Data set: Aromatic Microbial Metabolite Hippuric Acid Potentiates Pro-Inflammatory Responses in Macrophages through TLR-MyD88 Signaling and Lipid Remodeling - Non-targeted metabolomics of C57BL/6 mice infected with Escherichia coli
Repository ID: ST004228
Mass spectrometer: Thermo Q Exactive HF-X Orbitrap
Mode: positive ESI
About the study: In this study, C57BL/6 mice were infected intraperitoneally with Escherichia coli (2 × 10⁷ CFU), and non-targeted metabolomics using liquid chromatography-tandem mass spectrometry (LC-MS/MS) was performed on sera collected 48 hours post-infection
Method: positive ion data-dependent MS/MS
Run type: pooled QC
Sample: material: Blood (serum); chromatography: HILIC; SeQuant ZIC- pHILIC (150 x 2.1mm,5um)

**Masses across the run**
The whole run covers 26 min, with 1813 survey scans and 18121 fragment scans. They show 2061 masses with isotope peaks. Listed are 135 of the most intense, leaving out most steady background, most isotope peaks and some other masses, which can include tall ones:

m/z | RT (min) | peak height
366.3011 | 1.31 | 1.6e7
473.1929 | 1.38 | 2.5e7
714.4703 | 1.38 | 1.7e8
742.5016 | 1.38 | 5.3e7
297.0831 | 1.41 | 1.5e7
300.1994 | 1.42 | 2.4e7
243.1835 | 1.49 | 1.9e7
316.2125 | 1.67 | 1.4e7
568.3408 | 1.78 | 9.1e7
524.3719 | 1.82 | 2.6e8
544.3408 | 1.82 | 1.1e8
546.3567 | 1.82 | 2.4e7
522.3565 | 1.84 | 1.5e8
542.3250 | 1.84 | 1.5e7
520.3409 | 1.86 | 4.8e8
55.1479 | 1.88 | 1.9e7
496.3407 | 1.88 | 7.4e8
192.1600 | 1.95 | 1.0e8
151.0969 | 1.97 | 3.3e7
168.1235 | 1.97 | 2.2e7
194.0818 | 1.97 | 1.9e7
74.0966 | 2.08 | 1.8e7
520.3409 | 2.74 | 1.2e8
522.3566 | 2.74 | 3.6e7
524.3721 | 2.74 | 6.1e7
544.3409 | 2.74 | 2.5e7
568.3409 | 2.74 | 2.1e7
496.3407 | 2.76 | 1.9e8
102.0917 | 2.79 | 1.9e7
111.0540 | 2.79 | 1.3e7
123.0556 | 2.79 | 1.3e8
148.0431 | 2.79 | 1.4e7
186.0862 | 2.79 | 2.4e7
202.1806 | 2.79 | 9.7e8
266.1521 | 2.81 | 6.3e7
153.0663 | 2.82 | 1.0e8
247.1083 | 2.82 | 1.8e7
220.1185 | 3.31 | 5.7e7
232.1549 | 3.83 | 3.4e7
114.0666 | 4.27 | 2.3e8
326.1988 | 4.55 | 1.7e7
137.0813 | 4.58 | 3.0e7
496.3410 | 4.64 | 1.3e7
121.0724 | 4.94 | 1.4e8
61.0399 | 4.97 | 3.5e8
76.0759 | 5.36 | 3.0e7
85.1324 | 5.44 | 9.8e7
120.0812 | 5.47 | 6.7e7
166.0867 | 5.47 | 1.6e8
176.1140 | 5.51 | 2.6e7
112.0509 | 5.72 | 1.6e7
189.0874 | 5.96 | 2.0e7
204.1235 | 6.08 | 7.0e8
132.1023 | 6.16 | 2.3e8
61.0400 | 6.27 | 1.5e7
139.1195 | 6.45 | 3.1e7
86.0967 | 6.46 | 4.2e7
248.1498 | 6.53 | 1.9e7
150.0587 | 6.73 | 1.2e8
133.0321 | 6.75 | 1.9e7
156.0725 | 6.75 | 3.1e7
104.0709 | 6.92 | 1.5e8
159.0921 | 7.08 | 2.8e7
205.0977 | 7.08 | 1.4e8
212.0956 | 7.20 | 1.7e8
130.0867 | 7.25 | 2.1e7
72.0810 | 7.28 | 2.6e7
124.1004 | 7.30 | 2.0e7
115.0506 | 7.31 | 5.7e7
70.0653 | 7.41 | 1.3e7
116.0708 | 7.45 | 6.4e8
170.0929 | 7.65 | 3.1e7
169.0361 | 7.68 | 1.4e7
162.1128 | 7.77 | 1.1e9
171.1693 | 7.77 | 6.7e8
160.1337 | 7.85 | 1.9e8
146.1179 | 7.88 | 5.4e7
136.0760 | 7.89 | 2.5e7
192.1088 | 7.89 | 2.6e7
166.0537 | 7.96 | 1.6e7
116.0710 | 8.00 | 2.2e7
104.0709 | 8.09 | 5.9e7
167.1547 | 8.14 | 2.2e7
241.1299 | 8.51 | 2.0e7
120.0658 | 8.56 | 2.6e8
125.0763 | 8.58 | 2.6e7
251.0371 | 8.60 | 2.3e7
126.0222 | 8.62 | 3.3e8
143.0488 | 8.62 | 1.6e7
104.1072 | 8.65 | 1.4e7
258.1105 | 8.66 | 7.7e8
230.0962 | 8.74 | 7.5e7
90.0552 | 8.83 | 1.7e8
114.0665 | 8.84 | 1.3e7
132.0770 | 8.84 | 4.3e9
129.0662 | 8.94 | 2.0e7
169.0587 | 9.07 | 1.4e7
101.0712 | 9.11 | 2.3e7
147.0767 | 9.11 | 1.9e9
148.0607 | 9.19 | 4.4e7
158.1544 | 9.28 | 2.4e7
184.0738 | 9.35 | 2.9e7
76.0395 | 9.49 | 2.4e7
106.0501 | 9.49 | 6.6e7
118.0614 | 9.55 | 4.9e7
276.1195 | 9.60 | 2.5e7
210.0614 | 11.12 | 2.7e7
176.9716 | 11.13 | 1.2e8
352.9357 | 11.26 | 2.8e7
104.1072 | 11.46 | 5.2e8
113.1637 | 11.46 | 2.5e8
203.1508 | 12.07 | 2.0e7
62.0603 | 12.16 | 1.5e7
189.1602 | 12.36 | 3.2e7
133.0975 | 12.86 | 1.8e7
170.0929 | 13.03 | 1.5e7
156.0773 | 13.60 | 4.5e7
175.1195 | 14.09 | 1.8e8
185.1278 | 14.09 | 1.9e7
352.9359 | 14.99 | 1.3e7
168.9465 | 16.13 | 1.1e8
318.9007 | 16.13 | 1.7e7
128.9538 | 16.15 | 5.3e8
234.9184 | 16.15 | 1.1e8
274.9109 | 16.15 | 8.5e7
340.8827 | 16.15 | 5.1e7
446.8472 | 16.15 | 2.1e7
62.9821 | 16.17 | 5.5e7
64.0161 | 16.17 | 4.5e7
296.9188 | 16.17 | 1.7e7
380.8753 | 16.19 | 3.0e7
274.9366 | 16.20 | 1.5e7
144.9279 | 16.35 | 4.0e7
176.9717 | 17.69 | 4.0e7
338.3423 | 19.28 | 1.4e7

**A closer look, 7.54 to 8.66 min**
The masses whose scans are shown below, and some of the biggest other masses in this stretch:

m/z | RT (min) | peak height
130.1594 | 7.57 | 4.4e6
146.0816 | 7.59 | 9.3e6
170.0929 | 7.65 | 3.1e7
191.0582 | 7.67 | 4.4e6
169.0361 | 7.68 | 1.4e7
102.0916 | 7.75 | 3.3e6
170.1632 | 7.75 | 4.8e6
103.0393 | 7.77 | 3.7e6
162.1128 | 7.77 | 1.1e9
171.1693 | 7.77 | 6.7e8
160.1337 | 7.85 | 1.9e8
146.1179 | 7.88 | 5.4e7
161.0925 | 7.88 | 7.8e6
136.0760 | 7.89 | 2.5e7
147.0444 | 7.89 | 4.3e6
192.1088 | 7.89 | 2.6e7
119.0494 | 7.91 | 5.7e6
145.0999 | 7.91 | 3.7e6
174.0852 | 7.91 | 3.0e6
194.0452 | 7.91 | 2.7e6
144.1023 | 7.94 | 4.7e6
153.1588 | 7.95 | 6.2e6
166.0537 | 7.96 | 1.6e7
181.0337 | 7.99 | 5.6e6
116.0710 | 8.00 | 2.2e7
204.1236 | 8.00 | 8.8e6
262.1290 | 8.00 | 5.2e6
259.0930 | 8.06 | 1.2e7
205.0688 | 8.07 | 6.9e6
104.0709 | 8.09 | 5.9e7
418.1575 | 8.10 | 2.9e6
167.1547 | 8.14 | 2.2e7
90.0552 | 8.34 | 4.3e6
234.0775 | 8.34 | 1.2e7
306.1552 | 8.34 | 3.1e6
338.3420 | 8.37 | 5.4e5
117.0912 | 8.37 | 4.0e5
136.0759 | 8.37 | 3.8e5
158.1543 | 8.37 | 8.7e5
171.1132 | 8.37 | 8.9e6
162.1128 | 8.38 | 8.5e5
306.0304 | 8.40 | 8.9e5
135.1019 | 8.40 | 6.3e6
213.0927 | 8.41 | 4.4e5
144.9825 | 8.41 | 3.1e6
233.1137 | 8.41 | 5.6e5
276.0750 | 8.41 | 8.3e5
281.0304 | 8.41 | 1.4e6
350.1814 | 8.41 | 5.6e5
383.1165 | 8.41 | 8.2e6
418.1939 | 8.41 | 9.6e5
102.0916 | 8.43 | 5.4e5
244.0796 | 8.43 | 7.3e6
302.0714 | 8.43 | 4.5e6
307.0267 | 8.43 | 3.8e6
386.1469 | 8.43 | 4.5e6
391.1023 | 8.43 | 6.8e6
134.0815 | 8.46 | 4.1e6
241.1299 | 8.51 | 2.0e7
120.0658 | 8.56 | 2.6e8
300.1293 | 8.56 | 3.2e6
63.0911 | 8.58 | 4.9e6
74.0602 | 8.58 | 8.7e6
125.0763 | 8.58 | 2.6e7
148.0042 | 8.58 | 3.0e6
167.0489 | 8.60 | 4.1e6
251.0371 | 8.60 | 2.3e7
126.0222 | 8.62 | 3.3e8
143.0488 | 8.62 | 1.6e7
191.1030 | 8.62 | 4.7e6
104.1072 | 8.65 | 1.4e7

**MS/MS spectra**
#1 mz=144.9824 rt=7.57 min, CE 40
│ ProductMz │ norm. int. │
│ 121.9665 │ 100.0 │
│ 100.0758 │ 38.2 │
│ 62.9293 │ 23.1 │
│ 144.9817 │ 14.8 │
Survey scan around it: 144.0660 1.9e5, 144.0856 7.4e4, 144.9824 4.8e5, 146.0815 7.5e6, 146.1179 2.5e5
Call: Reads as inorganic or metal-containing ion. A better scan would help confirm this. Confidence 0.78.

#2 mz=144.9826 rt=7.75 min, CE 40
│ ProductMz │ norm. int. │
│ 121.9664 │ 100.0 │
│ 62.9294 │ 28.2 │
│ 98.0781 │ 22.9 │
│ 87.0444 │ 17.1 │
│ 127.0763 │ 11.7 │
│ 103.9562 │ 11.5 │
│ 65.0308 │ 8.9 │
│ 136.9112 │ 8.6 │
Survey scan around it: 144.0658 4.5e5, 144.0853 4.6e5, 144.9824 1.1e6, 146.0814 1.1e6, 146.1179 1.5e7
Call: Reads as inorganic or metal-containing ion. Confidence 0.80.

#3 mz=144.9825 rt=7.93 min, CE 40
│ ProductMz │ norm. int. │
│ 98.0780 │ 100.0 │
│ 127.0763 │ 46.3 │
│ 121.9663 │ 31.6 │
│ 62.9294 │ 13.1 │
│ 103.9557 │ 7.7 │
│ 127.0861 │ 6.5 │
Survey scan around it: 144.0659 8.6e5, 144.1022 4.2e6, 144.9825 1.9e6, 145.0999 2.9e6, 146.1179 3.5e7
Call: Reads as inorganic or metal-containing ion. A better scan would help confirm this. Confidence 0.78. The spectrum may be mixed.

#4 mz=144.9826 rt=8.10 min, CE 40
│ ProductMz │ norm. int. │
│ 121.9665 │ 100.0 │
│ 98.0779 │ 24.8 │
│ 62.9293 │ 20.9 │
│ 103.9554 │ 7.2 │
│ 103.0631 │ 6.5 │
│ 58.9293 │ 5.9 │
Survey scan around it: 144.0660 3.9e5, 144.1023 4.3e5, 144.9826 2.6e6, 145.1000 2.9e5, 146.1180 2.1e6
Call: Reads as inorganic or metal-containing ion. Confidence 0.80.

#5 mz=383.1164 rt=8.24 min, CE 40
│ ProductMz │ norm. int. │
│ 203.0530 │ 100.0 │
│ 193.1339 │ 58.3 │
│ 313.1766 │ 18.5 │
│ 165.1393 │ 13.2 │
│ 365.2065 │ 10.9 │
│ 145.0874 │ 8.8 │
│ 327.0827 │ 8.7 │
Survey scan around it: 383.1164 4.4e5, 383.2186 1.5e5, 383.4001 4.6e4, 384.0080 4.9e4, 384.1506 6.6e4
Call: Best ion formula, uncertain: C12H24NaO12+. A better scan would help confirm this. Much of the strong signal is not assigned to this ion.

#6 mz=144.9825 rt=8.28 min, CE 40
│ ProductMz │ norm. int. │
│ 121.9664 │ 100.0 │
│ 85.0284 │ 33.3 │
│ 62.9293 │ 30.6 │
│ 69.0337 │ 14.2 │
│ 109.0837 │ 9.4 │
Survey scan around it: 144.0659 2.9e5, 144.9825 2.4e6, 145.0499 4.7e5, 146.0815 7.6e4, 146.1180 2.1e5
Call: Reads as inorganic or metal-containing ion. A better scan would help confirm this. Confidence 0.78.

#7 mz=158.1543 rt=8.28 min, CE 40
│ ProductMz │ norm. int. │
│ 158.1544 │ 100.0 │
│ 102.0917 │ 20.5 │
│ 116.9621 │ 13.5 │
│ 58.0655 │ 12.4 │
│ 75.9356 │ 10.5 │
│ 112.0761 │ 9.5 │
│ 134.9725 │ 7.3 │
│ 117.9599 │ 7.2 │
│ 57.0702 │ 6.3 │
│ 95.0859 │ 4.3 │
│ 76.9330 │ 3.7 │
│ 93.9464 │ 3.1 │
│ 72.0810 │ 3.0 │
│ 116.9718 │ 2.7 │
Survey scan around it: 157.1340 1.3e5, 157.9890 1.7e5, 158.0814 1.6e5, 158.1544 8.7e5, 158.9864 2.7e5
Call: Best ion formula, uncertain: C9H20NO+.

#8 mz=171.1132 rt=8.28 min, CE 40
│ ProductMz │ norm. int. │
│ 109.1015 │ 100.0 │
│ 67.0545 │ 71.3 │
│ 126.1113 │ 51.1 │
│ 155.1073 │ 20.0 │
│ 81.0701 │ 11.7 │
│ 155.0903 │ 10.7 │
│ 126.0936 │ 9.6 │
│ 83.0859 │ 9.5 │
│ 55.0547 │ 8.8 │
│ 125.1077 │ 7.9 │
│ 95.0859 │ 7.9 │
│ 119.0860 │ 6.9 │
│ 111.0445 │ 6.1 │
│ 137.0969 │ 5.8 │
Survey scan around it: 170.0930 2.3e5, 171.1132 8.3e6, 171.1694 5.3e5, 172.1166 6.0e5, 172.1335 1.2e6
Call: The ion is C8H15N2O2+.

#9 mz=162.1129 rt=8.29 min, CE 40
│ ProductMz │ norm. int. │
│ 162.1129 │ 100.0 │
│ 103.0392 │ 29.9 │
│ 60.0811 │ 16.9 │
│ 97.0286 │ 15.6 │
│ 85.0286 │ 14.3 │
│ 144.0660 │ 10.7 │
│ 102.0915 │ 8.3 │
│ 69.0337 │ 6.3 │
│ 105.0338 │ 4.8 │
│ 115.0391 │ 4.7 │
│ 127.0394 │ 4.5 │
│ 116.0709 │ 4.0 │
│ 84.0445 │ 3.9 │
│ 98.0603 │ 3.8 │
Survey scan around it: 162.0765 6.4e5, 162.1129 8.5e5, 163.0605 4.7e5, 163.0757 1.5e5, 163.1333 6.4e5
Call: The ion is C7H16NO3+. Confidence 1.00.
Assigned peaks: 60.0811: C3H10N+ | 69.0337: C4H5O+ | 84.0445: C4H6NO+ | 85.0286: C4H5O2+ | 98.0603: C5H8NO+ | 102.0915: C5H12NO+ | 103.0392: C4H7O3+ | 116.0709: C5H10NO2+ | 162.1129: C7H16NO3+ (precursor)

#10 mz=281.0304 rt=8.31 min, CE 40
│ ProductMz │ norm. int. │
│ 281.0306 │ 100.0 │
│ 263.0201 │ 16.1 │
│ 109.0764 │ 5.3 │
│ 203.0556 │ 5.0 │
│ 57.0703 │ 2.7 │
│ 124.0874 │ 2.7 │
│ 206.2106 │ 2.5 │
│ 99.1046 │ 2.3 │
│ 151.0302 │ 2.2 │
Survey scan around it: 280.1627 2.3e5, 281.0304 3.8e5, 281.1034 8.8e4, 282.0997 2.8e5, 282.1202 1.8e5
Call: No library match. Tentative formulas, best first: C6H15KN2O6P+ 0.11. Neutral losses: H2O to 263.0201. By mass alone: 57.0703 C4H9+.

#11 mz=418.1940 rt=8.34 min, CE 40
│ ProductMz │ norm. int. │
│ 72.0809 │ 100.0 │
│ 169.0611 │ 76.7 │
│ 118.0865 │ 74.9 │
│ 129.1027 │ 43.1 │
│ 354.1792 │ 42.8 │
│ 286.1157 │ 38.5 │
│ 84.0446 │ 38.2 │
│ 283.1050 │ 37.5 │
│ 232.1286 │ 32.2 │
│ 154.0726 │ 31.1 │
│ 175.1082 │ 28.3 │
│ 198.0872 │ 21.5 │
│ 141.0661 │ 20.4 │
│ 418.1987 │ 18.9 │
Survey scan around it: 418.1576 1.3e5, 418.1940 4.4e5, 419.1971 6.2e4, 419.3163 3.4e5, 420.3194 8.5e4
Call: Likely formula C16H27N5O8 ([M+H]+, ion C16H28N5O8+). Confidence 0.96.
Assigned peaks: 72.0809: C4H10N+ | 84.0446: C4H6NO+ | 118.0865: C5H12NO2+ | 129.1027: C6H13N2O+ | 141.0661: C6H9N2O2+ | 154.0726: C5H8N5O+ | 169.0611: C7H9N2O3+ | 175.1082: C7H15N2O3+ | 198.0872: C8H12N3O3+ | 283.1050: C11H15N4O5+ | 286.1157: C10H16N5O5+ | 354.1792: C15H24N5O5+ | 418.1987: C16H28N5O8+ (precursor)
Chance of each structure for C16H27N5O8 [M+H]+: 0.21 CC(C)C(NC(=O)CNC(=O)CNC(=O)CNC(=O)C(N)CCC(=O)O)C(=O)O (in silico) | 0.79 not listed

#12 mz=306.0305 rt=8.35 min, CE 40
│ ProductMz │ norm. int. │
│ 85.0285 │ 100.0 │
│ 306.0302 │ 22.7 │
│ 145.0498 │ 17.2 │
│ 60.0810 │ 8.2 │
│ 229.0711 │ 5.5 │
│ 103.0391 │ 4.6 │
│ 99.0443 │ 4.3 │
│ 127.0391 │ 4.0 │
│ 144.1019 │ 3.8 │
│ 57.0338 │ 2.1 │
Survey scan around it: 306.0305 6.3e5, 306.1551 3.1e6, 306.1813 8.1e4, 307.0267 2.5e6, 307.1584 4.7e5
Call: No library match. Tentative formulas, best first: C10H14NO6P2+ 0.11. By mass alone: 85.0285 C4H5O2+, 60.0810 C3H10N+. Commonly read as 85.0285 (the acylcarnitine marker), though other structures fit. The spectrum may be mixed.

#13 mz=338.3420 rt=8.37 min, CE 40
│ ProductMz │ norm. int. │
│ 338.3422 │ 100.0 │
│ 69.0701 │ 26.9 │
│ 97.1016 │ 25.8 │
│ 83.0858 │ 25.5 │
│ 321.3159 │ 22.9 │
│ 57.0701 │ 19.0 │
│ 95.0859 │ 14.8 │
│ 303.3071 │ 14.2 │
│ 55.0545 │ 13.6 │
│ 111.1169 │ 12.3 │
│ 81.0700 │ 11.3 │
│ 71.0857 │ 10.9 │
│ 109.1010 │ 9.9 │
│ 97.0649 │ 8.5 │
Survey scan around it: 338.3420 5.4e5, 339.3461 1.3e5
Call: [M+H]+ of FA 22:1 amide, C22H43NO; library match, given at the level the spectrum supports.
Assigned peaks: 55.0545: C4H7+ | 57.0701: C4H9+ | 69.0701: C5H9+ | 71.0857: C5H11+ | 81.0700: C6H9+ | 83.0858: C6H11+ | 95.0859: C7H11+ | 97.0649: C6H9O+ | 97.1016: C7H13+ | 109.1010: C8H13+ | 111.1169: C8H15+ | 321.3159: C22H41O+ | 338.3422: C22H44NO+ (precursor)

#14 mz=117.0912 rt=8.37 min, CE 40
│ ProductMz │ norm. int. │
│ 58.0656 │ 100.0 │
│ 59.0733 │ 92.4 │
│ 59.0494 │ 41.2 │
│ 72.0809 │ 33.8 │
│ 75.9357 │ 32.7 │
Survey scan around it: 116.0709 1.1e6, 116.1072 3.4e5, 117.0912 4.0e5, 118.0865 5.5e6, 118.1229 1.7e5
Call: Best ion formula, uncertain: C6H13O2+. May be an in-source fragment. Much of the strong signal is not assigned to this ion.

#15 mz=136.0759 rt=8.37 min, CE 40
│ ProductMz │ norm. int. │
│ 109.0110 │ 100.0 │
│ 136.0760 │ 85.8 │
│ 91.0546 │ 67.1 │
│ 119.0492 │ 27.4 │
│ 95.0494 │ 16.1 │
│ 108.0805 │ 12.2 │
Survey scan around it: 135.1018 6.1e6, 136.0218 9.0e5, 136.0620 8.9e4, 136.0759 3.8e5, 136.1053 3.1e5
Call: The ion is C8H10NO+. Confidence 1.00. The spectrum may be mixed.
Assigned peaks: 91.0546: C7H7+ | 95.0494: C6H7O+ | 108.0805: C7H10N+ | 119.0492: C8H7O+ | 136.0760: C8H10NO+ (precursor)

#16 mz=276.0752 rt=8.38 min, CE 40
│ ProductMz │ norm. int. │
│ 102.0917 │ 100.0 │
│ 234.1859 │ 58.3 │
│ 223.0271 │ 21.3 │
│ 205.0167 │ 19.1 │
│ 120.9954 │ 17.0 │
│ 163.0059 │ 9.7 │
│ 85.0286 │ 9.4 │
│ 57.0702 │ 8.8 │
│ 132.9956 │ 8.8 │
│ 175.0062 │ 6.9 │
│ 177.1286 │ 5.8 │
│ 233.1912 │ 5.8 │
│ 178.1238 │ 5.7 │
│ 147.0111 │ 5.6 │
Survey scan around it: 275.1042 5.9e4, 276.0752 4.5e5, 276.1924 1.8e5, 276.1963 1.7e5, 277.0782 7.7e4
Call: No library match. No confident formula. By mass alone: 102.0917 C5H12NO+, 85.0286 C4H5O2+, 57.0702 C4H9+.

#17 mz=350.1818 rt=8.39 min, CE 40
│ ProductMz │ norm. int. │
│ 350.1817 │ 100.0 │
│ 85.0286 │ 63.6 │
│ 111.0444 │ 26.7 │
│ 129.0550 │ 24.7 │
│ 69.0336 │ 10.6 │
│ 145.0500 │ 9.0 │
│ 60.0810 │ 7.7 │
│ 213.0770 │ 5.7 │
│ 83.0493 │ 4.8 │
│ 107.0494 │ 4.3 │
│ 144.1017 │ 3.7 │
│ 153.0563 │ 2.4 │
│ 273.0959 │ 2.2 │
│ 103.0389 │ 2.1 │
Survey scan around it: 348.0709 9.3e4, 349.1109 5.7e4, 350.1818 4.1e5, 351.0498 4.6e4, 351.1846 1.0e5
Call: The ion is C15H28NO8+. Confidence 0.98.
Assigned peaks: 60.0810: C3H10N+ | 69.0336: C4H5O+ | 83.0493: C5H7O+ | 85.0286: C4H5O2+ | 107.0494: C7H7O+ | 111.0444: C6H7O2+ | 129.0550: C6H9O3+ | 144.1017: C7H14NO2+ | 145.0500: C6H9O4+ | 350.1817: C15H28NO8+ (precursor)

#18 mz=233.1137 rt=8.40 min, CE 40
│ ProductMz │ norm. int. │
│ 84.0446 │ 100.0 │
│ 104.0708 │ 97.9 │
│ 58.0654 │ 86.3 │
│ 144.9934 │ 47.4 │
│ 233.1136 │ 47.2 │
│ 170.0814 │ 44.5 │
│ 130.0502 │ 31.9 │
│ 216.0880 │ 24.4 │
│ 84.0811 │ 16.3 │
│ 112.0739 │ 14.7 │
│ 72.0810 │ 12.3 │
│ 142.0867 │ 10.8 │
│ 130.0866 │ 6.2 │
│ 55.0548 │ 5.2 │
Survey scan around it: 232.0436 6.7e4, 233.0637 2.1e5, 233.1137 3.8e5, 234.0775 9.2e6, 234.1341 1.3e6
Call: Likely gamma-Glutamyl-2-aminobutyric acid, CCC(NC(=O)CCC(N)C(=O)O)C(=O)O (C9H16N2O5, [M+H]+). Confidence 0.80.
Assigned peaks: 55.0548: C4H7+ | 58.0654: C3H8N+ | 72.0810: C4H10N+ | 84.0446: C4H6NO+ | 84.0811: C5H10N+ | 104.0708: C4H10NO2+ | 130.0502: C5H8NO3+ | 130.0866: C6H12NO2+ | 142.0867: C7H12NO2+ | 170.0814: C8H12NO3+ | 216.0880: C9H14NO5+ | 233.1136: C9H17N2O5+ (precursor)
Chance of each structure for C9H16N2O5 [M+H]+: 0.80 gamma-Glutamyl-2-aminobutyric acid, CCC(NC(=O)CCC(N)C(=O)O)C(=O)O | 0.20 not listed

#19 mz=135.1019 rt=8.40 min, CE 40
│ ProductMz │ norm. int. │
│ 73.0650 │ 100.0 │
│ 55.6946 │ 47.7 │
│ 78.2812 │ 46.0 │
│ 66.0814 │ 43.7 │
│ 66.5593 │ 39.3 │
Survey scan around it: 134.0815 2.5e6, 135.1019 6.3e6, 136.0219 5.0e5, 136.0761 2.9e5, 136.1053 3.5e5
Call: The ion is C6H15O3+. A better scan would help confirm this. Much of the strong signal is not assigned to this ion.

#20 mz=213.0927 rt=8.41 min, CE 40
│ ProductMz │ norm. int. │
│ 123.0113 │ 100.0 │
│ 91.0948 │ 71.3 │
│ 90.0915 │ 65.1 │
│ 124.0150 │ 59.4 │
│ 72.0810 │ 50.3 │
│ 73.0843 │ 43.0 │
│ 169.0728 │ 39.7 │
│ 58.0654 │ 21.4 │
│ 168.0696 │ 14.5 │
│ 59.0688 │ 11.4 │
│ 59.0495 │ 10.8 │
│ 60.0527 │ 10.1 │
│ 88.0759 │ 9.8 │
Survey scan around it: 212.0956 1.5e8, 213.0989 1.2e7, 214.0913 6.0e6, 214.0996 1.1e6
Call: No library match. No confident formula. By mass alone: 59.0495 C3H7O+. The spectrum may be mixed.

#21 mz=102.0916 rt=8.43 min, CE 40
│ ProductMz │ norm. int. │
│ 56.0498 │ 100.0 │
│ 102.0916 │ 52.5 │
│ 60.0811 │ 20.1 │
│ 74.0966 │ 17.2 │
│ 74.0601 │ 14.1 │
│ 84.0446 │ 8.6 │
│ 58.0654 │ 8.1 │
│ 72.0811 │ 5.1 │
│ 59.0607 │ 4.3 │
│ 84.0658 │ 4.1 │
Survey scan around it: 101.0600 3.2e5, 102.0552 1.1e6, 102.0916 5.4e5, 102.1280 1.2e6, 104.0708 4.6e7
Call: The ion is C5H12NO+. May be an in-source fragment. Confidence 1.00.
Assigned peaks: 56.0498: C3H6N+ | 58.0654: C3H8N+ | 60.0811: C3H10N+ | 72.0811: C4H10N+ | 74.0601: C3H8NO+ | 74.0966: C4H12N+ | 102.0916: C5H12NO+ (precursor)

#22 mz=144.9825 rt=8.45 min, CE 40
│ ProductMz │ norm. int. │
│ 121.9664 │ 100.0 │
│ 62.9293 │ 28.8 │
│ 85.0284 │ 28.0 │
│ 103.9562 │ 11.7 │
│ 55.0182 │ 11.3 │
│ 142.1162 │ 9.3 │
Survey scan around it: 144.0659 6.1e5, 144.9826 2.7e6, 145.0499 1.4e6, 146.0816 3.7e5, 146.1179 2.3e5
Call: Reads as inorganic or metal-containing ion. Confidence 0.80.

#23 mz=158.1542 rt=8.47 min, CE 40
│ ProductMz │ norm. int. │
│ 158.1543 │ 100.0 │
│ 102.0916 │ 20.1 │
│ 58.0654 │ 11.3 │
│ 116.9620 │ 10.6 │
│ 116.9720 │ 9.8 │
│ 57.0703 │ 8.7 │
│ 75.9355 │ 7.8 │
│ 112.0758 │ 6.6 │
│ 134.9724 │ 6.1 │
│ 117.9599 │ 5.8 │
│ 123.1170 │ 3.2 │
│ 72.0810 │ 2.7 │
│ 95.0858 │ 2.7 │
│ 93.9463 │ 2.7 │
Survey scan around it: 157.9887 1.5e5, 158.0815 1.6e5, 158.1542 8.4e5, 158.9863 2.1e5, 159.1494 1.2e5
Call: Best ion formula, uncertain: C9H20NO+.

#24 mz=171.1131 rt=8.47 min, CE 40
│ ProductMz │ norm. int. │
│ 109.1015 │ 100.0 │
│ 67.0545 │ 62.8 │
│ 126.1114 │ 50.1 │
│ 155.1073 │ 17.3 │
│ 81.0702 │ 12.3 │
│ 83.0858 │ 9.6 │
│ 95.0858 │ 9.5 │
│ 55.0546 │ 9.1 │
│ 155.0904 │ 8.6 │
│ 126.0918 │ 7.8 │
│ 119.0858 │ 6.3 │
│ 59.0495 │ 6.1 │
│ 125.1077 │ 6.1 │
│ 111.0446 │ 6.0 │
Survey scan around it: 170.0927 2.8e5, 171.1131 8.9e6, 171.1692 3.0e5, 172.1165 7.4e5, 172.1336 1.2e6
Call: The ion is C8H15N2O2+.

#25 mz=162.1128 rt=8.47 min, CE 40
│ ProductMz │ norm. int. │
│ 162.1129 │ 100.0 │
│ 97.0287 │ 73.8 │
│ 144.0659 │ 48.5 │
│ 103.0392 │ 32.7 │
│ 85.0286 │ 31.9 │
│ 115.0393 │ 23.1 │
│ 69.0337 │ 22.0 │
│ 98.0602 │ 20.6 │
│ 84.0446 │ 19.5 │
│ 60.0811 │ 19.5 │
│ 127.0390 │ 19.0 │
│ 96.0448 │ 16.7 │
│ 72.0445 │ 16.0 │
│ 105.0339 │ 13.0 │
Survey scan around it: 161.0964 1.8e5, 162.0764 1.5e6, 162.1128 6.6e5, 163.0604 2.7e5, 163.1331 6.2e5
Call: The ion is C7H16NO3+. Confidence 1.00. The spectrum may be mixed.
Assigned peaks: 60.0811: C3H10N+ | 69.0337: C4H5O+ | 72.0445: C3H6NO+ | 84.0446: C4H6NO+ | 85.0286: C4H5O2+ | 96.0448: C5H6NO+ | 98.0602: C5H8NO+ | 103.0392: C4H7O3+ | 162.1129: C7H16NO3+ (precursor)

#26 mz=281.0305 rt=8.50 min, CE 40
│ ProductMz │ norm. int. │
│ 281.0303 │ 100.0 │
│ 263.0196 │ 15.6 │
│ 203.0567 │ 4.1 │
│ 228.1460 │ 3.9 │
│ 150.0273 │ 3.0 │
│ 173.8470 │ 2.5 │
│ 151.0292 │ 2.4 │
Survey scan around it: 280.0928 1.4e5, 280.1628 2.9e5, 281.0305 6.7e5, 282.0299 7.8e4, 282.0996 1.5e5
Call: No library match. Tentative formulas, best first: C6H15KN2O6P+ 0.59. The first would be C6H15N2O6P as [M+K]+. Neutral losses: H2O to 263.0196.

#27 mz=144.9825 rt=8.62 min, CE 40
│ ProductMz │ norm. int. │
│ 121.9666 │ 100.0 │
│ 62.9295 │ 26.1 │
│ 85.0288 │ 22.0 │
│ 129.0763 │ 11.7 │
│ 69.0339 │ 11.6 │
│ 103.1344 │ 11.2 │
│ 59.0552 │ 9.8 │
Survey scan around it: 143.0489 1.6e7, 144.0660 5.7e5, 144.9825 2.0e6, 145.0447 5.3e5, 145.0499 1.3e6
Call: Reads as inorganic or metal-containing ion. A better scan would help confirm this. Confidence 0.78.

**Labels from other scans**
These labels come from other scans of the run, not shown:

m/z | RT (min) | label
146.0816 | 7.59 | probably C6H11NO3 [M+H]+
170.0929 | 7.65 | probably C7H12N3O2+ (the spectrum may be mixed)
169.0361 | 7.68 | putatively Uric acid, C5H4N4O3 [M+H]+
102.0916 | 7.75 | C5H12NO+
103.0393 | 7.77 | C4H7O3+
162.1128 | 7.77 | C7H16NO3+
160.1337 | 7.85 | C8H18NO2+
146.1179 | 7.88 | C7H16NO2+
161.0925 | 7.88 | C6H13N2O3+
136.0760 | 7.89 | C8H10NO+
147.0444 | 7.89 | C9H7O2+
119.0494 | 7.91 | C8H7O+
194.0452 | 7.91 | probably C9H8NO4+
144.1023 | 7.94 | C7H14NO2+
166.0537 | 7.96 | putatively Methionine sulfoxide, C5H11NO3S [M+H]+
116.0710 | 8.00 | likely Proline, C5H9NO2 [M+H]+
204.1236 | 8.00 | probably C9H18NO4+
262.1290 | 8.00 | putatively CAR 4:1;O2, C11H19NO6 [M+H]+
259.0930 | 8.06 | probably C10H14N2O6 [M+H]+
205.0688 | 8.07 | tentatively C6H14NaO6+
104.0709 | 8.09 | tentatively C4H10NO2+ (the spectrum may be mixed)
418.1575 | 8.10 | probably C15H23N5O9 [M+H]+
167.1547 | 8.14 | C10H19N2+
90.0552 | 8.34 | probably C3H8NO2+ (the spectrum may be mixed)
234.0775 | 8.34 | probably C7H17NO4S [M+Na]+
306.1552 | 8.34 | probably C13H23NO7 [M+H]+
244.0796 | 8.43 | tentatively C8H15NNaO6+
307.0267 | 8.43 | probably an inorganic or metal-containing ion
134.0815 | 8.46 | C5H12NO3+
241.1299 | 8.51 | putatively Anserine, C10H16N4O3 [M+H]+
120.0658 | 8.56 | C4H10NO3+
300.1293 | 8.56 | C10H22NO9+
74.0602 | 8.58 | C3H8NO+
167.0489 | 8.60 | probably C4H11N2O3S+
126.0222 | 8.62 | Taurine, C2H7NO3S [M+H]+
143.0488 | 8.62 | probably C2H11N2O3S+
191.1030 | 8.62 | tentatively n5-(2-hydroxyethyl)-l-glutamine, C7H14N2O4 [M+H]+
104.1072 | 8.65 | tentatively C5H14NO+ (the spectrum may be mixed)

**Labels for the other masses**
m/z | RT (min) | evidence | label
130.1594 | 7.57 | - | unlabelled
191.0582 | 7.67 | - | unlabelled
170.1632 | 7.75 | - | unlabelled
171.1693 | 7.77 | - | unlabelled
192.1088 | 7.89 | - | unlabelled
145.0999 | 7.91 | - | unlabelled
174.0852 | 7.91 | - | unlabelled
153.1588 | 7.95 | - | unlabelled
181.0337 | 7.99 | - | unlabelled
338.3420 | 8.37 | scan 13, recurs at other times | putatively FA 22:1 amide, C22H43NO [M+H]+, usually a lab contaminant (perhaps background, or a peak's tail)
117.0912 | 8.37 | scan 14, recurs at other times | tentatively C6H13O2+ (the spectrum may be mixed) (perhaps background, or a peak's tail)
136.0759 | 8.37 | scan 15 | C8H10NO+ (the spectrum may be mixed)
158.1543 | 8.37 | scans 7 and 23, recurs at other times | tentatively C9H20NO+ (perhaps background, or a peak's tail)
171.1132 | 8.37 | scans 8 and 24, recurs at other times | probably C8H15N2O2+ (perhaps background, or a peak's tail)
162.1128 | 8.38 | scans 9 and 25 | C7H16NO3+
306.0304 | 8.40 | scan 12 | unlabelled
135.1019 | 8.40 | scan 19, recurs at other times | probably C6H15O3+ (the spectrum may be mixed) (perhaps background, or a peak's tail)
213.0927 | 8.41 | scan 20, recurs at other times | unlabelled (perhaps background, or a peak's tail)
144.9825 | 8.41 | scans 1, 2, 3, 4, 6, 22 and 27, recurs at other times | probably an inorganic or metal-containing ion (perhaps background, or a peak's tail)
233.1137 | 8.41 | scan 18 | likely gamma-Glutamyl-2-aminobutyric acid, C9H16N2O5 [M+H]+
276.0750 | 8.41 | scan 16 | unlabelled
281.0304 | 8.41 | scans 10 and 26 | unlabelled
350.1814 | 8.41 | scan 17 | C15H28NO8+
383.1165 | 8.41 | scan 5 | tentatively C12H24NaO12+ (the spectrum may be mixed)
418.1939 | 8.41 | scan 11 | probably C16H27N5O8 [M+H]+
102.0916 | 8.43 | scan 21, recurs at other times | C5H12NO+ (perhaps background, or a peak's tail)
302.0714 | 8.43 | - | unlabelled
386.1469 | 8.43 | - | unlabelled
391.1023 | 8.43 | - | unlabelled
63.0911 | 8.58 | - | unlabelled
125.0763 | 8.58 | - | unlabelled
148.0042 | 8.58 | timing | probably [M+Na]+ of the molecule that gives 126.0222 (Taurine)
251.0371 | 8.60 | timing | probably [2M+H]+ of the molecule that gives 126.0222 (Taurine)

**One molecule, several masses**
- At 8.62 min, 3 masses probably come from one molecule, Taurine (C2H7NO3S): 126.0222 [M+H]+, 148.0042 [M+Na]+ and 251.0371 [2M+H]+.